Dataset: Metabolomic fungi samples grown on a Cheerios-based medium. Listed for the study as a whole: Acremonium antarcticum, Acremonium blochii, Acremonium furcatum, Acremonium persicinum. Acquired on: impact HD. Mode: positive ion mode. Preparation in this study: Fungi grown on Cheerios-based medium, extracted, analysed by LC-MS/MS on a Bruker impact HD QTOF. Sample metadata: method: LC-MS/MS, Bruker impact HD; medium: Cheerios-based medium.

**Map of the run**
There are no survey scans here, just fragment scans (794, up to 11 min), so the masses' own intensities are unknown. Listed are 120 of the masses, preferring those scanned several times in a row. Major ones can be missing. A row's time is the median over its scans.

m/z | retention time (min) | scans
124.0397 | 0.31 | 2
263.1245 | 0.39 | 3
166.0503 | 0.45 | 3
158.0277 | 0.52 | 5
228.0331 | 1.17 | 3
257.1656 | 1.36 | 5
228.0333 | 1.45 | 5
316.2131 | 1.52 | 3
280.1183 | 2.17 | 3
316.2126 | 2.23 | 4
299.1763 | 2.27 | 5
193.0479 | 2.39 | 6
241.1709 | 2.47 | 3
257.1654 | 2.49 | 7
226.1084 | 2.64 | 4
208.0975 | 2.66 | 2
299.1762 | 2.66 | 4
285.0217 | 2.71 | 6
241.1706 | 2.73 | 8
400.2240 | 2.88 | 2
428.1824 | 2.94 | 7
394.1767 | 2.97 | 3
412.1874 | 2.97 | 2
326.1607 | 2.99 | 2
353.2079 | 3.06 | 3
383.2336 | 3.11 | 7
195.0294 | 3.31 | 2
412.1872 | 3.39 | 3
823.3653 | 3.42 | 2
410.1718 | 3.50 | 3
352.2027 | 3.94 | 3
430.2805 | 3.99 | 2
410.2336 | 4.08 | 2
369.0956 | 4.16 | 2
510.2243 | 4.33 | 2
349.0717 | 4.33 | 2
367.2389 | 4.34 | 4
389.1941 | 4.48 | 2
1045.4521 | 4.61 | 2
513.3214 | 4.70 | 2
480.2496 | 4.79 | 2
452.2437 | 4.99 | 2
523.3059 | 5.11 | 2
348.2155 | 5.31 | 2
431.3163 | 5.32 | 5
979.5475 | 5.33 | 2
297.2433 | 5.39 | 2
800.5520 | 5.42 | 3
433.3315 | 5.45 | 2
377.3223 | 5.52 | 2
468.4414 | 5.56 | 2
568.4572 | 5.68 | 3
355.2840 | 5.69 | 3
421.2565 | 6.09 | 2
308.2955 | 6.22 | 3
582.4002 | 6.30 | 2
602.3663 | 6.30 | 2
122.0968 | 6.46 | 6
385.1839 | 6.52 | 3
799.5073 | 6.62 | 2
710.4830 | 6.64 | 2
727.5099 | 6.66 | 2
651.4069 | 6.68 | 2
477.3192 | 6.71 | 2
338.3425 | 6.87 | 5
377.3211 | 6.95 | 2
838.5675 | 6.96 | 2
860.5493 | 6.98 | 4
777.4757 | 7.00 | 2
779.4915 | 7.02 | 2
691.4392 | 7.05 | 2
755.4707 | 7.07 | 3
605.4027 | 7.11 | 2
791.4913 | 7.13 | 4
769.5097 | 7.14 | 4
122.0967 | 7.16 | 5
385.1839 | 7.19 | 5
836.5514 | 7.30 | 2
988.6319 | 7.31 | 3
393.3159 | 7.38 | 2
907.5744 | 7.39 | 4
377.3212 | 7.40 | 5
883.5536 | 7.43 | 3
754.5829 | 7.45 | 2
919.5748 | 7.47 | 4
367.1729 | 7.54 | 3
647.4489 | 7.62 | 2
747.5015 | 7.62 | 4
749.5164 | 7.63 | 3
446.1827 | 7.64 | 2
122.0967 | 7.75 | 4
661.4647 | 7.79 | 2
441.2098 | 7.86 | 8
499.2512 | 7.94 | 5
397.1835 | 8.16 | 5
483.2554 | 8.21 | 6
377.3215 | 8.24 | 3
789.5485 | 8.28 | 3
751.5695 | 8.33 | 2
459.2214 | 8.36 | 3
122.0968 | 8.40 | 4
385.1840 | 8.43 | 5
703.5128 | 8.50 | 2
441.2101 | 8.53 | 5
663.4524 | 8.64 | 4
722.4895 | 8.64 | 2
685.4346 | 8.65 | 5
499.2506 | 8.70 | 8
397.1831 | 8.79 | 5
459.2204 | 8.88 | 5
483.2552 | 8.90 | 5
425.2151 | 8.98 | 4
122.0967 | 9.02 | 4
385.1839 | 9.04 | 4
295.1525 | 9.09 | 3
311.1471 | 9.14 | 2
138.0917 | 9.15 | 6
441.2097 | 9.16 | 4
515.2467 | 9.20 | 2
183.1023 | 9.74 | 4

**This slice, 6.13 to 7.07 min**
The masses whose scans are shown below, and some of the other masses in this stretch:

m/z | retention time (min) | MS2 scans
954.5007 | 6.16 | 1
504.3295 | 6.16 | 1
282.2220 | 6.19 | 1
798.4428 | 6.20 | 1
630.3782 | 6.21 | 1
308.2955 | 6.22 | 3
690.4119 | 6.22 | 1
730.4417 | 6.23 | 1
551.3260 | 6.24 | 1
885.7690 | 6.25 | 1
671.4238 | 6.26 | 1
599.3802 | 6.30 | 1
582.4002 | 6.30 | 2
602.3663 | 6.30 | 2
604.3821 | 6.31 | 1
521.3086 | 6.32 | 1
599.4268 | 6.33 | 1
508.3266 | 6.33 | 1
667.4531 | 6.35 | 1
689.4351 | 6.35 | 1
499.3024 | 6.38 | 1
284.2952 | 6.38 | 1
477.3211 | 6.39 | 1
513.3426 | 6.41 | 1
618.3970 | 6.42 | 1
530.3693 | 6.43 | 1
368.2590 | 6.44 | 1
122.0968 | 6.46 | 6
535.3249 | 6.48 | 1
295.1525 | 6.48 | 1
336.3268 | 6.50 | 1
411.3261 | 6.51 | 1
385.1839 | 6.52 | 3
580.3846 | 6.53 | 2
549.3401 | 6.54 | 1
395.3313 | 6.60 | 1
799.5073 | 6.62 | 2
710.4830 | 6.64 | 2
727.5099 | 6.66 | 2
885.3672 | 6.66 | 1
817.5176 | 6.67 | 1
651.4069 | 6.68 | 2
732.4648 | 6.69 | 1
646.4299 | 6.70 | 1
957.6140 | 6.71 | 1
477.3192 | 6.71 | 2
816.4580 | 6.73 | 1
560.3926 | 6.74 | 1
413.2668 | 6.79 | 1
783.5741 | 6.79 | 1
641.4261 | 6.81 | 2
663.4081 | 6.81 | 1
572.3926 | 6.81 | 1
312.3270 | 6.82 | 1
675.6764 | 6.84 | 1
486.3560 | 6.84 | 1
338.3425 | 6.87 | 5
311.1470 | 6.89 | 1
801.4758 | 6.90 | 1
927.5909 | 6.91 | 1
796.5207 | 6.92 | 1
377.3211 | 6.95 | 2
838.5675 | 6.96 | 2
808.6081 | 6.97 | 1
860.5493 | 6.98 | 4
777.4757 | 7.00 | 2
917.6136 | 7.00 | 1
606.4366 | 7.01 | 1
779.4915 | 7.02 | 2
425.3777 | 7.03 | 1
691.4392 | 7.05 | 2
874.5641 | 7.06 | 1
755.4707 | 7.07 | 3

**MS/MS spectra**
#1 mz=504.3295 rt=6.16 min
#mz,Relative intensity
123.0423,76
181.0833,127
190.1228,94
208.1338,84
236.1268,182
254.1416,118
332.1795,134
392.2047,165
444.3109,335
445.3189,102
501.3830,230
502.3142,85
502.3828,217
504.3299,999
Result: Ion formula probably C27H47NNaO6+. Estimated probability 0.54.
Peaks: 123.0423 C5H8NaO2+; 181.0833 C8H14NaO3+; 190.1228 C12H16NO+; 208.1338 C12H18NO2+; 236.1268 C11H19NNaO3+; 392.2047 C19H31NNaO6+ (C8H16 lost); 444.3109 C25H43NNaO4+ (C2H4O2 lost); 504.3299 precursor

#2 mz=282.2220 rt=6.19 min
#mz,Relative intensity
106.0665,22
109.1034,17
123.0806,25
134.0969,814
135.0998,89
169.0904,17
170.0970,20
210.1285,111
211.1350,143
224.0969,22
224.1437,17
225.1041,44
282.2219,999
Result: Likely formula C20H27N ([M+H]+, ion C20H28N+). This scan alone may not settle the call. Estimated probability 0.75.
Peaks: 134.0969 C9H12N+ (C11H16 lost); 210.1285 C15H16N+ (C5H12 lost); 282.2219 precursor
Ranked candidates for C20H27N [M+H]+: N-phenyl-4-(2,4,4-trimethylpentan-2-yl)aniline, CC(C)(C)CC(C)(C)c1ccc(Nc2ccccc2)cc1, p=15%; DBDPA, CC(C)(C)c1ccc(Nc2ccc(C(C)(C)C)cc2)cc1, p=8%; none of these, p=77%

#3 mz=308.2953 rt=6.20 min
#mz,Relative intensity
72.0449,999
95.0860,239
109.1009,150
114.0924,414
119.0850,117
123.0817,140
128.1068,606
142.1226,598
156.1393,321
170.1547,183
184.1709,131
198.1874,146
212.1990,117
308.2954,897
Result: Tentatively the lipid FA 18:2 amide of dimethylamine (C20H37NO, [M+H]+). Estimated probability 0.58.
Peaks: 72.0449 C3H6NO+; 95.0860 C7H11+; 109.1009 C8H13+ (C12H25NO lost); 114.0924 C6H12NO+ (C14H26 lost); 119.0850 C9H11+; 128.1068 C7H14NO+ (C13H24 lost); 142.1226 C8H16NO+ (C12H22 lost); 156.1393 C9H18NO+ (C11H20 lost); 170.1547 C10H20NO+ (C10H18 lost); 184.1709 C11H22NO+ (C9H16 lost); 308.2954 precursor

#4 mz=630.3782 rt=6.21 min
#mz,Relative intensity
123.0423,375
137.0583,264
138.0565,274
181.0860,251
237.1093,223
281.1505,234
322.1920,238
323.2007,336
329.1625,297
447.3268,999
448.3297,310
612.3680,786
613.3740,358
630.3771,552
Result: Neutral losses: H2O to 612.3680. No formula scored well. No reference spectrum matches.

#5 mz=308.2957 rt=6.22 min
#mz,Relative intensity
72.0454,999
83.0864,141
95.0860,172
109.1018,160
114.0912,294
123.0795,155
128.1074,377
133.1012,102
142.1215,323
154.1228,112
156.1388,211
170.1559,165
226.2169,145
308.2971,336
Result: Tentatively the lipid FA 18:2 amide of dimethylamine (C20H37NO, [M+H]+). Estimated probability 0.58.
Peaks: 72.0454 C3H6NO+; 83.0864 C6H11+; 95.0860 C7H11+; 109.1018 C8H13+ (C12H25NO lost); 114.0912 C6H12NO+ (C14H26 lost); 128.1074 C7H14NO+ (C13H24 lost); 133.1012 C10H13+; 154.1228 C9H16NO+ (C11H22 lost); 156.1388 C9H18NO+ (C11H20 lost); 226.2169 C14H28NO+ (C6H10 lost); 308.2971 precursor

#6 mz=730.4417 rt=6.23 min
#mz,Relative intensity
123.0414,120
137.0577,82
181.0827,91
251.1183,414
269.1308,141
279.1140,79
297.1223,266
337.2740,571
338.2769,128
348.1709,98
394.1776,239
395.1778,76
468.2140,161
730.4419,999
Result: No formula scored well. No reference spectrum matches.

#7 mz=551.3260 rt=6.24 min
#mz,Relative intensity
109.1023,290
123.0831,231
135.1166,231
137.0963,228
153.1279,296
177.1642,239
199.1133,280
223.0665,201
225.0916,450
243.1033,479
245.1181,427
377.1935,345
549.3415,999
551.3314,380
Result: Fragments with one fitting formula: 153.1279 C10H17O+, 135.1166 C10H15+, 109.1023 C8H13+. No formula scored well. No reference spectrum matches.

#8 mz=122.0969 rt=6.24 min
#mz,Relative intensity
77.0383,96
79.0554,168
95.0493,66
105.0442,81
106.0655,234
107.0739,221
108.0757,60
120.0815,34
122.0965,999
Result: Likely formula C8H11N ([M+H]+, ion C8H12N+). Estimated probability 1.00. Likely class: Pyridines and derivatives.
Peaks: 77.0383 C6H5+ (C2H7N lost); 79.0554 C6H7+ (C2H5N lost); 106.0655 C7H8N+ (CH4 lost); 107.0739 C7H9N+•; 122.0965 precursor
Ranked candidates for C8H11N [M+H]+: 2,4,6-Trimethylpyridine, Cc1cc(C)nc(C)c1, p=38%; 2,3,6-trimethylpyridine, Cc1ccc(C)c(C)n1, p=4%; none of these, p=58%

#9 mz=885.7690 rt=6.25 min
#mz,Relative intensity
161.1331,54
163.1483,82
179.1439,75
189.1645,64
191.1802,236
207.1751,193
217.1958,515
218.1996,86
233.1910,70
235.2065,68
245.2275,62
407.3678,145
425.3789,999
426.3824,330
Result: Composition C60H101O4+; not identified further. Estimated probability 0.99. Likely class: Prenol lipids.
Peaks: 161.1331 C12H17+; 163.1483 C12H19+; 179.1439 C12H19O+; 189.1645 C14H21+; 191.1802 C14H23+; 207.1751 C14H23O+; 217.1958 C16H25+; 233.1910 C16H25O+; 235.2065 C16H27O+; 245.2275 C18H29+; 407.3678 C30H47+; 425.3789 C30H49O+

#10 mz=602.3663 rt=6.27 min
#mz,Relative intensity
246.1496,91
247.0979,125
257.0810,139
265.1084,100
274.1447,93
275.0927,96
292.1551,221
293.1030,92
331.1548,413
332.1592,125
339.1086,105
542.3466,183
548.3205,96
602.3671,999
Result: Neutral losses: C2H4O2 to 542.3466. Ranked ion formulas (unconfirmed): C29H52N3O10+, score 0.30; C32H53NNaO8+, score 0.15. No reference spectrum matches.

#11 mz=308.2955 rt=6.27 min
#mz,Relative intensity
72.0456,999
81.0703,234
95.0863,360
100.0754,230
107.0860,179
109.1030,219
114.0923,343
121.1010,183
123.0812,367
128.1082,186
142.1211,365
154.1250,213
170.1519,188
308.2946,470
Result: Tentatively the lipid FA 18:2 amide of dimethylamine (C20H37NO, [M+H]+). Estimated probability 0.53.
Peaks: 72.0456 C3H6NO+; 81.0703 C6H9+; 95.0863 C7H11+; 100.0754 C5H10NO+; 107.0860 C8H11+; 114.0923 C6H12NO+ (C14H26 lost); 121.1010 C9H13+ (C11H25NO lost); 128.1082 C7H14NO+ (C13H24 lost); 308.2946 precursor

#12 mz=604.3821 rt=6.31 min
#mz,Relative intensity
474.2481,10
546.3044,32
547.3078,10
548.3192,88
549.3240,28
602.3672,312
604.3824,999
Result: Neutral losses: C4H8 to 548.3192. Ranked ion formulas (unconfirmed): C32H55NNaO8+, score 0.17. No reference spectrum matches.

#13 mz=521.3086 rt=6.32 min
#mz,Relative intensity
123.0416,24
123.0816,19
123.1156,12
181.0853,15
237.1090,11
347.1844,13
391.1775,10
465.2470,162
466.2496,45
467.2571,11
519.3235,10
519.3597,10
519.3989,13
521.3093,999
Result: Likely formula C27H46O8 ([M+Na]+, ion C27H46NaO8+). Estimated probability 0.81.
Peaks: 123.0416 C5H8NaO2+; 347.1844 C18H28NaO5+ (C9H18O3 lost); 465.2470 C23H38NaO8+ (C4H8 lost); 521.3093 precursor

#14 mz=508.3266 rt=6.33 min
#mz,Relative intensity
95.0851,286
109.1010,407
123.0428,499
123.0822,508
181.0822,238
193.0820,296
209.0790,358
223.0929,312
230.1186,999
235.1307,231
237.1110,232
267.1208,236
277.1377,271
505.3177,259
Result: Ion formula probably C28H46NO7+. This scan alone may not settle the call.

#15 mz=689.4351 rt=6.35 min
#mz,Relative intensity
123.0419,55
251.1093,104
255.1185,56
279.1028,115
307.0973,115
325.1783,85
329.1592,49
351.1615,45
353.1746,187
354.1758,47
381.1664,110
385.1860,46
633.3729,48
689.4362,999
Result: Neutral losses: C4H8 to 633.3729. No formula scored well. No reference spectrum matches.

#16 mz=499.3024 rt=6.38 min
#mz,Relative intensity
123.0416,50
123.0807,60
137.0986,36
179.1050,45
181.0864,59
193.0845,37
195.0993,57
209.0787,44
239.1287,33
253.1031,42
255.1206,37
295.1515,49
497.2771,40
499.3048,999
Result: Likely formula C28H44O6 ([M+Na]+, ion C28H44NaO6+). This ion alone may not settle the call. Estimated probability 0.82.
Peaks: 123.0416 C5H8NaO2+; 179.1050 C9H16NaO2+; 181.0864 C10H13O3+; 193.0845 C9H14NaO3+; 195.0993 C9H16NaO3+; 209.0787 C9H14NaO4+; 239.1287 C13H19O4+; 255.1206 C11H20NaO5+; 295.1515 C14H24NaO5+; 499.3048 precursor

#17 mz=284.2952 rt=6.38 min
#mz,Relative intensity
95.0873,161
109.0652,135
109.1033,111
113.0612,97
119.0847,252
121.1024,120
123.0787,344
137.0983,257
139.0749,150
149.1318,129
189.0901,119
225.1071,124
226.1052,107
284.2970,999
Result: Ion formula probably C18H38NO+.

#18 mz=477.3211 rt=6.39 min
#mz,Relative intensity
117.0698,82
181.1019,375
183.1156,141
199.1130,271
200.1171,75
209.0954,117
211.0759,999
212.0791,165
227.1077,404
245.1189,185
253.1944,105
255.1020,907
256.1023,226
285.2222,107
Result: Elutes with scan 16, and the two masses fit one molecule, C28H44O6, as [M+Na]+ there and [M+H]+ here. So this ion is probably C28H45O6+.
Peaks: 117.0698 C9H9+; 181.1019 C14H13+; 199.1130 C14H15O+; 211.0759 C14H11O2+; 227.1077 C15H15O2+; 245.1189 C15H17O3+; 255.1020 C16H15O3+; 285.2222 C20H29O+ (C8H16O5 lost)

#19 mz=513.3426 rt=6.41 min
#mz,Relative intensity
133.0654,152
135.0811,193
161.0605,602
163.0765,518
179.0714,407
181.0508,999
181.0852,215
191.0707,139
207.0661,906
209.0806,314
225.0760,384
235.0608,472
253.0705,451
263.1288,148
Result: Likely formula C28H48O8 ([M+H]+, ion C28H49O8+). Estimated probability 0.85.
Peaks: 133.0654 C9H9O+; 135.0811 C9H11O+; 161.0605 C10H9O2+; 163.0765 C10H11O2+; 179.0714 C10H11O3+; 181.0508 C9H9O4+; 191.0707 C11H11O3+; 207.0661 C11H11O4+; 209.0806 C11H13O4+; 225.0760 C11H13O5+; 235.0608 C12H11O5+; 253.0705 C12H13O6+; 263.1288 C15H19O4+

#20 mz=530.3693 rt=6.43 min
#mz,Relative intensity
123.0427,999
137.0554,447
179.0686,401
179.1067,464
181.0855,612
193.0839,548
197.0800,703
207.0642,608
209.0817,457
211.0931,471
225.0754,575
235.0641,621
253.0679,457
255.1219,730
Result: Appears at about the same time as scan 19, and together they fit one molecule, C28H48O8, as [M+H]+ there and [M+NH4]+ here. The ion is then C28H52NO8+.

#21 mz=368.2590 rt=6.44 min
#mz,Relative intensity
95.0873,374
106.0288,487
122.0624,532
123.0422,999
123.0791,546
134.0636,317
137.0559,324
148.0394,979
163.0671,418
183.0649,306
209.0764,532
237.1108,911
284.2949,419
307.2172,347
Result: No formula scored well. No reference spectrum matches.

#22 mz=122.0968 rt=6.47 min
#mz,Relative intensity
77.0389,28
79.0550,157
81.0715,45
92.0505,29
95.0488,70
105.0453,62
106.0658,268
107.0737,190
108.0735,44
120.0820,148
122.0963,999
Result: Likely formula C8H11N ([M+H]+, ion C8H12N+). Estimated probability 1.00. Likely class: Pyridines and derivatives.
Peaks: 77.0389 C6H5+ (C2H7N lost); 79.0550 C6H7+ (C2H5N lost); 92.0505 C6H6N+ (C2H6 lost); 106.0658 C7H8N+ (CH4 lost); 107.0737 C7H9N+•; 122.0963 precursor
Ranked candidates for C8H11N [M+H]+: 2,4,6-Trimethylpyridine, Cc1cc(C)nc(C)c1, p=38%; 2,3,6-trimethylpyridine, Cc1ccc(C)c(C)n1, p=4%; none of these, p=58%

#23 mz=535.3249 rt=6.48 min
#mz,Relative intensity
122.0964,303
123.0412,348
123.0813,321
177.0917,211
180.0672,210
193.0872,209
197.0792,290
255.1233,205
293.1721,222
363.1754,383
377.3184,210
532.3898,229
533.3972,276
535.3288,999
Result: Appears at about the same time as scan 19, and together they fit one molecule, C28H48O8, as [M+H]+ there and [M+Na]+ here. The ion is then C28H48NaO8+.
Peaks: 123.0412 C5H8NaO2+; 177.0917 C11H13O2+; 193.0872 C11H13O3+; 197.0792 C8H14NaO4+; 255.1233 C13H19O5+; 293.1721 C15H26NaO4+; 535.3288 precursor

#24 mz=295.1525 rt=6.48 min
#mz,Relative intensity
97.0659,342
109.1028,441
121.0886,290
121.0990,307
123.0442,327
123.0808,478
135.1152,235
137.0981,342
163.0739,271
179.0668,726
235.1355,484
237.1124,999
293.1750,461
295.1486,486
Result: Fragments with one fitting formula: 97.0659 C6H9O+. No formula scored well. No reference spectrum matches.

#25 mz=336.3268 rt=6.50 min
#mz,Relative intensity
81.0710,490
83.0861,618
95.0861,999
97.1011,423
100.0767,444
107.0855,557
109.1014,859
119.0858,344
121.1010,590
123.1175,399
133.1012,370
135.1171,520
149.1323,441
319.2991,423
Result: Likely formula C22H41NO ([M+H]+, ion C22H42NO+). Estimated probability 0.93.
Peaks: 81.0710 C6H9+; 83.0861 C6H11+; 95.0861 C7H11+; 97.1011 C7H13+; 100.0767 C5H10NO+; 107.0855 C8H11+; 109.1014 C8H13+; 119.0858 C9H11+; 121.1010 C9H13+; 123.1175 C9H15+; 133.1012 C10H13+; 135.1171 C10H15+; 149.1323 C11H17+ (C11H25NO lost)

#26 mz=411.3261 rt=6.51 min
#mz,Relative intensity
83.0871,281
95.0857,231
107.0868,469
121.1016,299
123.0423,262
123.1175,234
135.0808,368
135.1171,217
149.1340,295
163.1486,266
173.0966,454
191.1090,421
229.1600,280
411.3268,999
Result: Ion formula probably C28H43O2+. Estimated probability 0.80.
Peaks: 95.0857 C7H11+; 107.0868 C8H11+; 121.1016 C9H13+; 123.1175 C9H15+; 135.0808 C9H11O+; 135.1171 C10H15+; 149.1340 C11H17+; 163.1486 C12H19+; 173.0966 C12H13O+; 229.1600 C16H21O+ (C12H22O lost); 411.3268 precursor

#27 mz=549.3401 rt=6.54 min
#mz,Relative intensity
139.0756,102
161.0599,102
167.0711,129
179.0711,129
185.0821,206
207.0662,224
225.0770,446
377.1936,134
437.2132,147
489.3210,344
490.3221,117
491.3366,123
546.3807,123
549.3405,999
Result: Neutral losses: C2H4O2 to 489.3210. No formula scored well. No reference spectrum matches.

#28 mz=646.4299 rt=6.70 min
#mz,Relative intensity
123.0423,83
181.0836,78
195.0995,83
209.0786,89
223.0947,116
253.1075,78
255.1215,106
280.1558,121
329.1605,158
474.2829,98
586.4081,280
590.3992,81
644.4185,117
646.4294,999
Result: Neutral losses: C2H4O2 to 586.4081. Ranked ion formulas (unconfirmed): C35H61NNaO8+, score 0.11. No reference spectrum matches.

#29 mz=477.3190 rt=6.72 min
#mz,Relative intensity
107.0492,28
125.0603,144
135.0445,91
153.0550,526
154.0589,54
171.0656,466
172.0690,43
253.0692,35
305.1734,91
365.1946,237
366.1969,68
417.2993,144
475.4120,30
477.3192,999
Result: Likely formula C26H46O6 ([M+Na]+, ion C26H46NaO6+). Estimated probability 0.90.
Peaks: 107.0492 C7H7O+; 125.0603 C7H9O2+; 135.0445 C8H7O2+; 153.0550 C8H9O3+; 171.0656 C8H11O4+; 253.0692 C10H14NaO6+; 305.1734 C16H26NaO4+ (C10H20O2 lost); 365.1946 C18H30NaO6+ (C8H16 lost); 417.2993 C24H42NaO4+ (C2H4O2 lost); 477.3192 precursor
Ranked candidates for C26H46O6 [M+Na]+: CCCCC(CC)COC(=O)C1CCC(OC(C)=O)CC1C(=O)OCC(CC)CCCC (in silico), p=6%; CCCCC(CC)COC(=O)C1CC(OC(C)=O)CC(C(=O)OCC(CC)CCCC)C1 (in silico), p=4%; none of these, p=90%

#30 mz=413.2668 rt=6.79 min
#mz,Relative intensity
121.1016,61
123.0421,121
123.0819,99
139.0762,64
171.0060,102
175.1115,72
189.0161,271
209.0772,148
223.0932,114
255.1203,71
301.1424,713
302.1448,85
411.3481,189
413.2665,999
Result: [M+Na]+ of C24H38O4; a weak lead is Diisooctyl phthalate, CC(C)CCCCCOC(=O)c1ccccc1C(=O)OCCCCCC(C)C or something close to it. Estimated probability 0.56. Likely class: Benzene and substituted derivatives.
Peaks: 121.1016 C9H13+; 123.0421 C5H8NaO2+; 139.0762 C8H11O2+; 175.1115 C12H15O+; 189.0161 C8H6NaO4+; 301.1424 C16H22NaO4+ (C8H16 lost); 413.2665 precursor

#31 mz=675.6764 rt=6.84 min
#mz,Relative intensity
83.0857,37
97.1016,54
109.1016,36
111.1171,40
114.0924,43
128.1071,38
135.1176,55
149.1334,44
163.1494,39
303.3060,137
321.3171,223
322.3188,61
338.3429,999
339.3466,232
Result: Composition C44H87N2O2+; not identified further. Estimated probability 0.99. Likely class: Fatty Acyls.
Peaks: 97.1016 C7H13+; 114.0924 C6H12NO+; 135.1176 C10H15+; 149.1334 C11H17+; 303.3060 C22H39+; 321.3171 C22H41O+; 338.3429 C22H44NO+

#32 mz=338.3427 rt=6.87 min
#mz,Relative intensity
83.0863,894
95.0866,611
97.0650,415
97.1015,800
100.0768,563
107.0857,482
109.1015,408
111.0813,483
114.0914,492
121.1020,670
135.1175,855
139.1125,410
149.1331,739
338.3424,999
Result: Composition C22H44NO+; not identified further. Estimated probability 1.00. Likely class: Fatty Acyls.
Peaks: 83.0863 C6H11+; 95.0866 C7H11+; 97.0650 C6H9O+; 97.1015 C7H13+; 100.0768 C5H10NO+; 107.0857 C8H11+; 109.1015 C8H13+; 111.0813 C7H11O+; 114.0914 C6H12NO+; 121.1020 C9H13+; 135.1175 C10H15+; 139.1125 C9H15O+ (C13H29N lost); 149.1331 C11H17+; 338.3424 precursor

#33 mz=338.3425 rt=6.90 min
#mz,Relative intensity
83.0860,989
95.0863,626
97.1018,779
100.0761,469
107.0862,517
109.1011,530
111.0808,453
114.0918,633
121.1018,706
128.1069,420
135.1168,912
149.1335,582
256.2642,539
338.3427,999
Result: Composition C22H44NO+; not identified further. Estimated probability 1.00. Likely class: Fatty Acyls.
Peaks: 83.0860 C6H11+; 95.0863 C7H11+; 97.1018 C7H13+; 100.0761 C5H10NO+; 107.0862 C8H11+; 109.1011 C8H13+; 111.0808 C7H11O+; 114.0918 C6H12NO+; 121.1018 C9H13+; 128.1069 C7H14NO+; 135.1168 C10H15+; 149.1335 C11H17+; 256.2642 C16H34NO+ (C6H10 lost); 338.3427 precursor

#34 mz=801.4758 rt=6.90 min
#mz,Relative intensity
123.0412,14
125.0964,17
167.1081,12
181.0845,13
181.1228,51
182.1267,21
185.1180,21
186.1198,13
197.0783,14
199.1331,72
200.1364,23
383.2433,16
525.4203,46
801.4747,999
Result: Likely formula C43H70O12 ([M+Na]+, ion C43H70NaO12+). Estimated probability 0.74.
Peaks: 123.0412 C5H8NaO2+; 125.0964 C8H13O+; 167.1081 C10H15O2+; 181.0845 C8H14NaO3+; 181.1228 C11H17O2+; 185.1180 C10H17O3+; 197.0783 C8H14NaO4+; 199.1331 C11H19O3+; 801.4747 precursor

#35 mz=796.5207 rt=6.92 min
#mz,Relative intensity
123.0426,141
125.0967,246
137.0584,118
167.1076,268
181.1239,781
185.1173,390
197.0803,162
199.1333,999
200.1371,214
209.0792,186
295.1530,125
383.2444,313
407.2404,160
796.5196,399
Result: Elutes with scan 34, and together they fit one molecule, C43H70O12, as [M+Na]+ there and [M+NH4]+ here. [M+NH4]+ of C43H70O12; best candidate, uncertain: Trinactin, CCC1CC2CCC(O2)C(C)C(=O)OC(CC)CC2CCC(O2)C(C)C(=O)OC(CC)CC2CCC(O2)C(C)C(=O)OC(C)CC2CCC(O2)C(C)C(=O)O1. Estimated probability 0.55.
Peaks: 125.0967 C8H13O+; 167.1076 C10H15O2+; 181.1239 C11H17O2+; 185.1173 C10H17O3+; 199.1333 C11H19O3+; 383.2444 C21H35O6+; 796.5196 precursor
Ranked candidates for C43H70O12 [M+NH4]+: Trinactin, CCC1CC2CCC(O2)C(C)C(=O)OC(CC)CC2CCC(O2)C(C)C(=O)OC(CC)CC2CCC(O2)C(C)C(=O)OC(C)CC2CCC(O2)C(C)C(=O)O1, p=55%; CCC1CC2CCC(O2)C(C)C(=O)OC(C)CC2CCC(O2)C(C)C(=O)OC(C(C)C)CC2CCC(O2)C(C)C(=O)OC(C)CC2CCC(O2)C(C)C(=O)O1, p=35%; none of these, p=10%

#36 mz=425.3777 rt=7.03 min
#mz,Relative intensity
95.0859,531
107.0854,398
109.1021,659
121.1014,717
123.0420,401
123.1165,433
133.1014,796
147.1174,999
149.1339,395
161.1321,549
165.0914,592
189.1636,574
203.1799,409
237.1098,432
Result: Composition C30H49O+; not identified further. Estimated probability 1.00. Likely class: Prenol lipids.
Peaks: 95.0859 C7H11+; 107.0854 C8H11+; 109.1021 C8H13+; 121.1014 C9H13+; 123.1165 C9H15+; 133.1014 C10H13+; 147.1174 C11H15+; 149.1339 C11H17+; 161.1321 C12H17+; 189.1636 C14H21+; 203.1799 C15H23+
Ranked candidates: Lupenone, C=C(C)C1CCC2(C)CCC3(C)C(CCC4C5(C)CCC(=O)C(C)(C)C5CCC43C)C12 as [M+H]+, p=11%; Protopanaxadiol, CC(C)=CCCC(C)(O)C1CCC2(C)C1C(O)CC1C3(C)CCC(O)C(C)(C)C3CCC12C as [M+H-2H2O]+, p=3%; none of these, p=86%

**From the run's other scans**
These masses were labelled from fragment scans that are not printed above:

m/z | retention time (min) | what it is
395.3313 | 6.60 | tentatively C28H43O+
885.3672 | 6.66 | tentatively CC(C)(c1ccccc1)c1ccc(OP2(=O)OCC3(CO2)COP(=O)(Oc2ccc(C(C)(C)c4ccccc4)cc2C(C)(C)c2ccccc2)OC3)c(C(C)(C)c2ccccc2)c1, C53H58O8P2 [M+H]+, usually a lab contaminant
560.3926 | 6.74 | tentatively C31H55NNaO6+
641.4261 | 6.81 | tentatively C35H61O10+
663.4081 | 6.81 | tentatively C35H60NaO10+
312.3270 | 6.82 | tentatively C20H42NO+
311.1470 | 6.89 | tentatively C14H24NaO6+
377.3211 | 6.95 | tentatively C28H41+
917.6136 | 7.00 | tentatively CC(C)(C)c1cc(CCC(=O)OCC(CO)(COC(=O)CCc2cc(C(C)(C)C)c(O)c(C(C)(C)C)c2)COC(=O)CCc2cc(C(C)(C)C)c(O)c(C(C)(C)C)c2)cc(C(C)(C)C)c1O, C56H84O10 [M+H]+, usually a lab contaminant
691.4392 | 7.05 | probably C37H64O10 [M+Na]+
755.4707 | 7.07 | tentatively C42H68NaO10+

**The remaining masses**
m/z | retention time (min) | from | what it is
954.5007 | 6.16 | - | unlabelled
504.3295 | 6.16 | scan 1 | tentatively C27H47NNaO6+
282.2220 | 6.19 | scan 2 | probably C20H27N [M+H]+
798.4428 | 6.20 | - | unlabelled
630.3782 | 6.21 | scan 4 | unlabelled
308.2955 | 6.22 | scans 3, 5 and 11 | tentatively FA 18:2 amide of dimethylamine, C20H37NO [M+H]+
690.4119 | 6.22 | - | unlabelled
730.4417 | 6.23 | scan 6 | unlabelled
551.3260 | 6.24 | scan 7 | unlabelled
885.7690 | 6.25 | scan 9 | C60H101O4+
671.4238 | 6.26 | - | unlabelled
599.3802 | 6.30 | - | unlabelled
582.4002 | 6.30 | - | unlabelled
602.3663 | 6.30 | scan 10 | unlabelled
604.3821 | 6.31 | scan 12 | unlabelled
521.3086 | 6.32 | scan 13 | probably C27H46O8 [M+Na]+
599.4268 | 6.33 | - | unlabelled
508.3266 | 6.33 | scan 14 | tentatively C28H46NO7+
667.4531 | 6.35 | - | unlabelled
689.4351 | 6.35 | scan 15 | unlabelled
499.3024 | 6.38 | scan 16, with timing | probably [M+Na]+ of the molecule that gives 477.3211 (C28H44O6)
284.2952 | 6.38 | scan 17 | tentatively C18H38NO+
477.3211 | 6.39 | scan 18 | probably C28H44O6 [M+H]+
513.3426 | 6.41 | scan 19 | probably C28H48O8 [M+H]+
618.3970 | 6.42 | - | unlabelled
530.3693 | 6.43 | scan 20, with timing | probably [M+NH4]+ of the molecule that gives 513.3426 (C28H48O8)
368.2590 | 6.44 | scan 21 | unlabelled
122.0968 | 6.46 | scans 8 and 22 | probably C8H11N [M+H]+
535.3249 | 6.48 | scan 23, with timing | probably [M+Na]+ of the molecule that gives 513.3426 (C28H48O8)
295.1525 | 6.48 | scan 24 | unlabelled
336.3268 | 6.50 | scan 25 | probably C22H41NO [M+H]+
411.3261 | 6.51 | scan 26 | tentatively C28H43O2+
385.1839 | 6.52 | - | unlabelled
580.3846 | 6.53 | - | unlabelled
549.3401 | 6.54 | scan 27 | unlabelled
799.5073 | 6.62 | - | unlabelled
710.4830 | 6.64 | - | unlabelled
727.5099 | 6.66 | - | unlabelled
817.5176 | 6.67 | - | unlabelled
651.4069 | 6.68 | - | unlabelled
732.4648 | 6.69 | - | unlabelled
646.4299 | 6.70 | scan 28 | unlabelled
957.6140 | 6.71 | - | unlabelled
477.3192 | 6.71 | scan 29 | probably C26H46O6 [M+Na]+
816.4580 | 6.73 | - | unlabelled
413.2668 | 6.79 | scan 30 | tentatively Diisooctyl phthalate or an isomer, C24H38O4 [M+Na]+, usually a lab contaminant
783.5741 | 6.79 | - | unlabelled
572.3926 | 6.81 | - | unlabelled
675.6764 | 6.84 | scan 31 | C44H87N2O2+
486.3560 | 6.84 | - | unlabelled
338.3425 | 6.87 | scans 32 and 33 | C22H44NO+
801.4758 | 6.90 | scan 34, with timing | probably [M+Na]+ of the molecule that gives 796.5207 (tentatively Trinactin)
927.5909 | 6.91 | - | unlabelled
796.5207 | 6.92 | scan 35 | tentatively Trinactin, C43H70O12 [M+NH4]+
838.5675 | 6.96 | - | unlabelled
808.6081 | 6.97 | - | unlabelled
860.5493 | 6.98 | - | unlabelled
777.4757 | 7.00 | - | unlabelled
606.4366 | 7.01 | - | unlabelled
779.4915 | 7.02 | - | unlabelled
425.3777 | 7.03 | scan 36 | C30H49O+
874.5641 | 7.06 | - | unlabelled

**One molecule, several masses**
- At 6.39 min, 2 masses probably come from one molecule, C28H44O6: 477.3211 [M+H]+ and 499.3024 [M+Na]+.
- At 6.41 min, 3 masses probably come from one molecule, C28H48O8: 513.3426 [M+H]+, 535.3249 [M+Na]+ and 530.3693 [M+NH4]+.
- At 6.92 min, 2 masses probably come from one molecule, tentatively Trinactin (C43H70O12): 796.5207 [M+NH4]+ and 801.4758 [M+Na]+.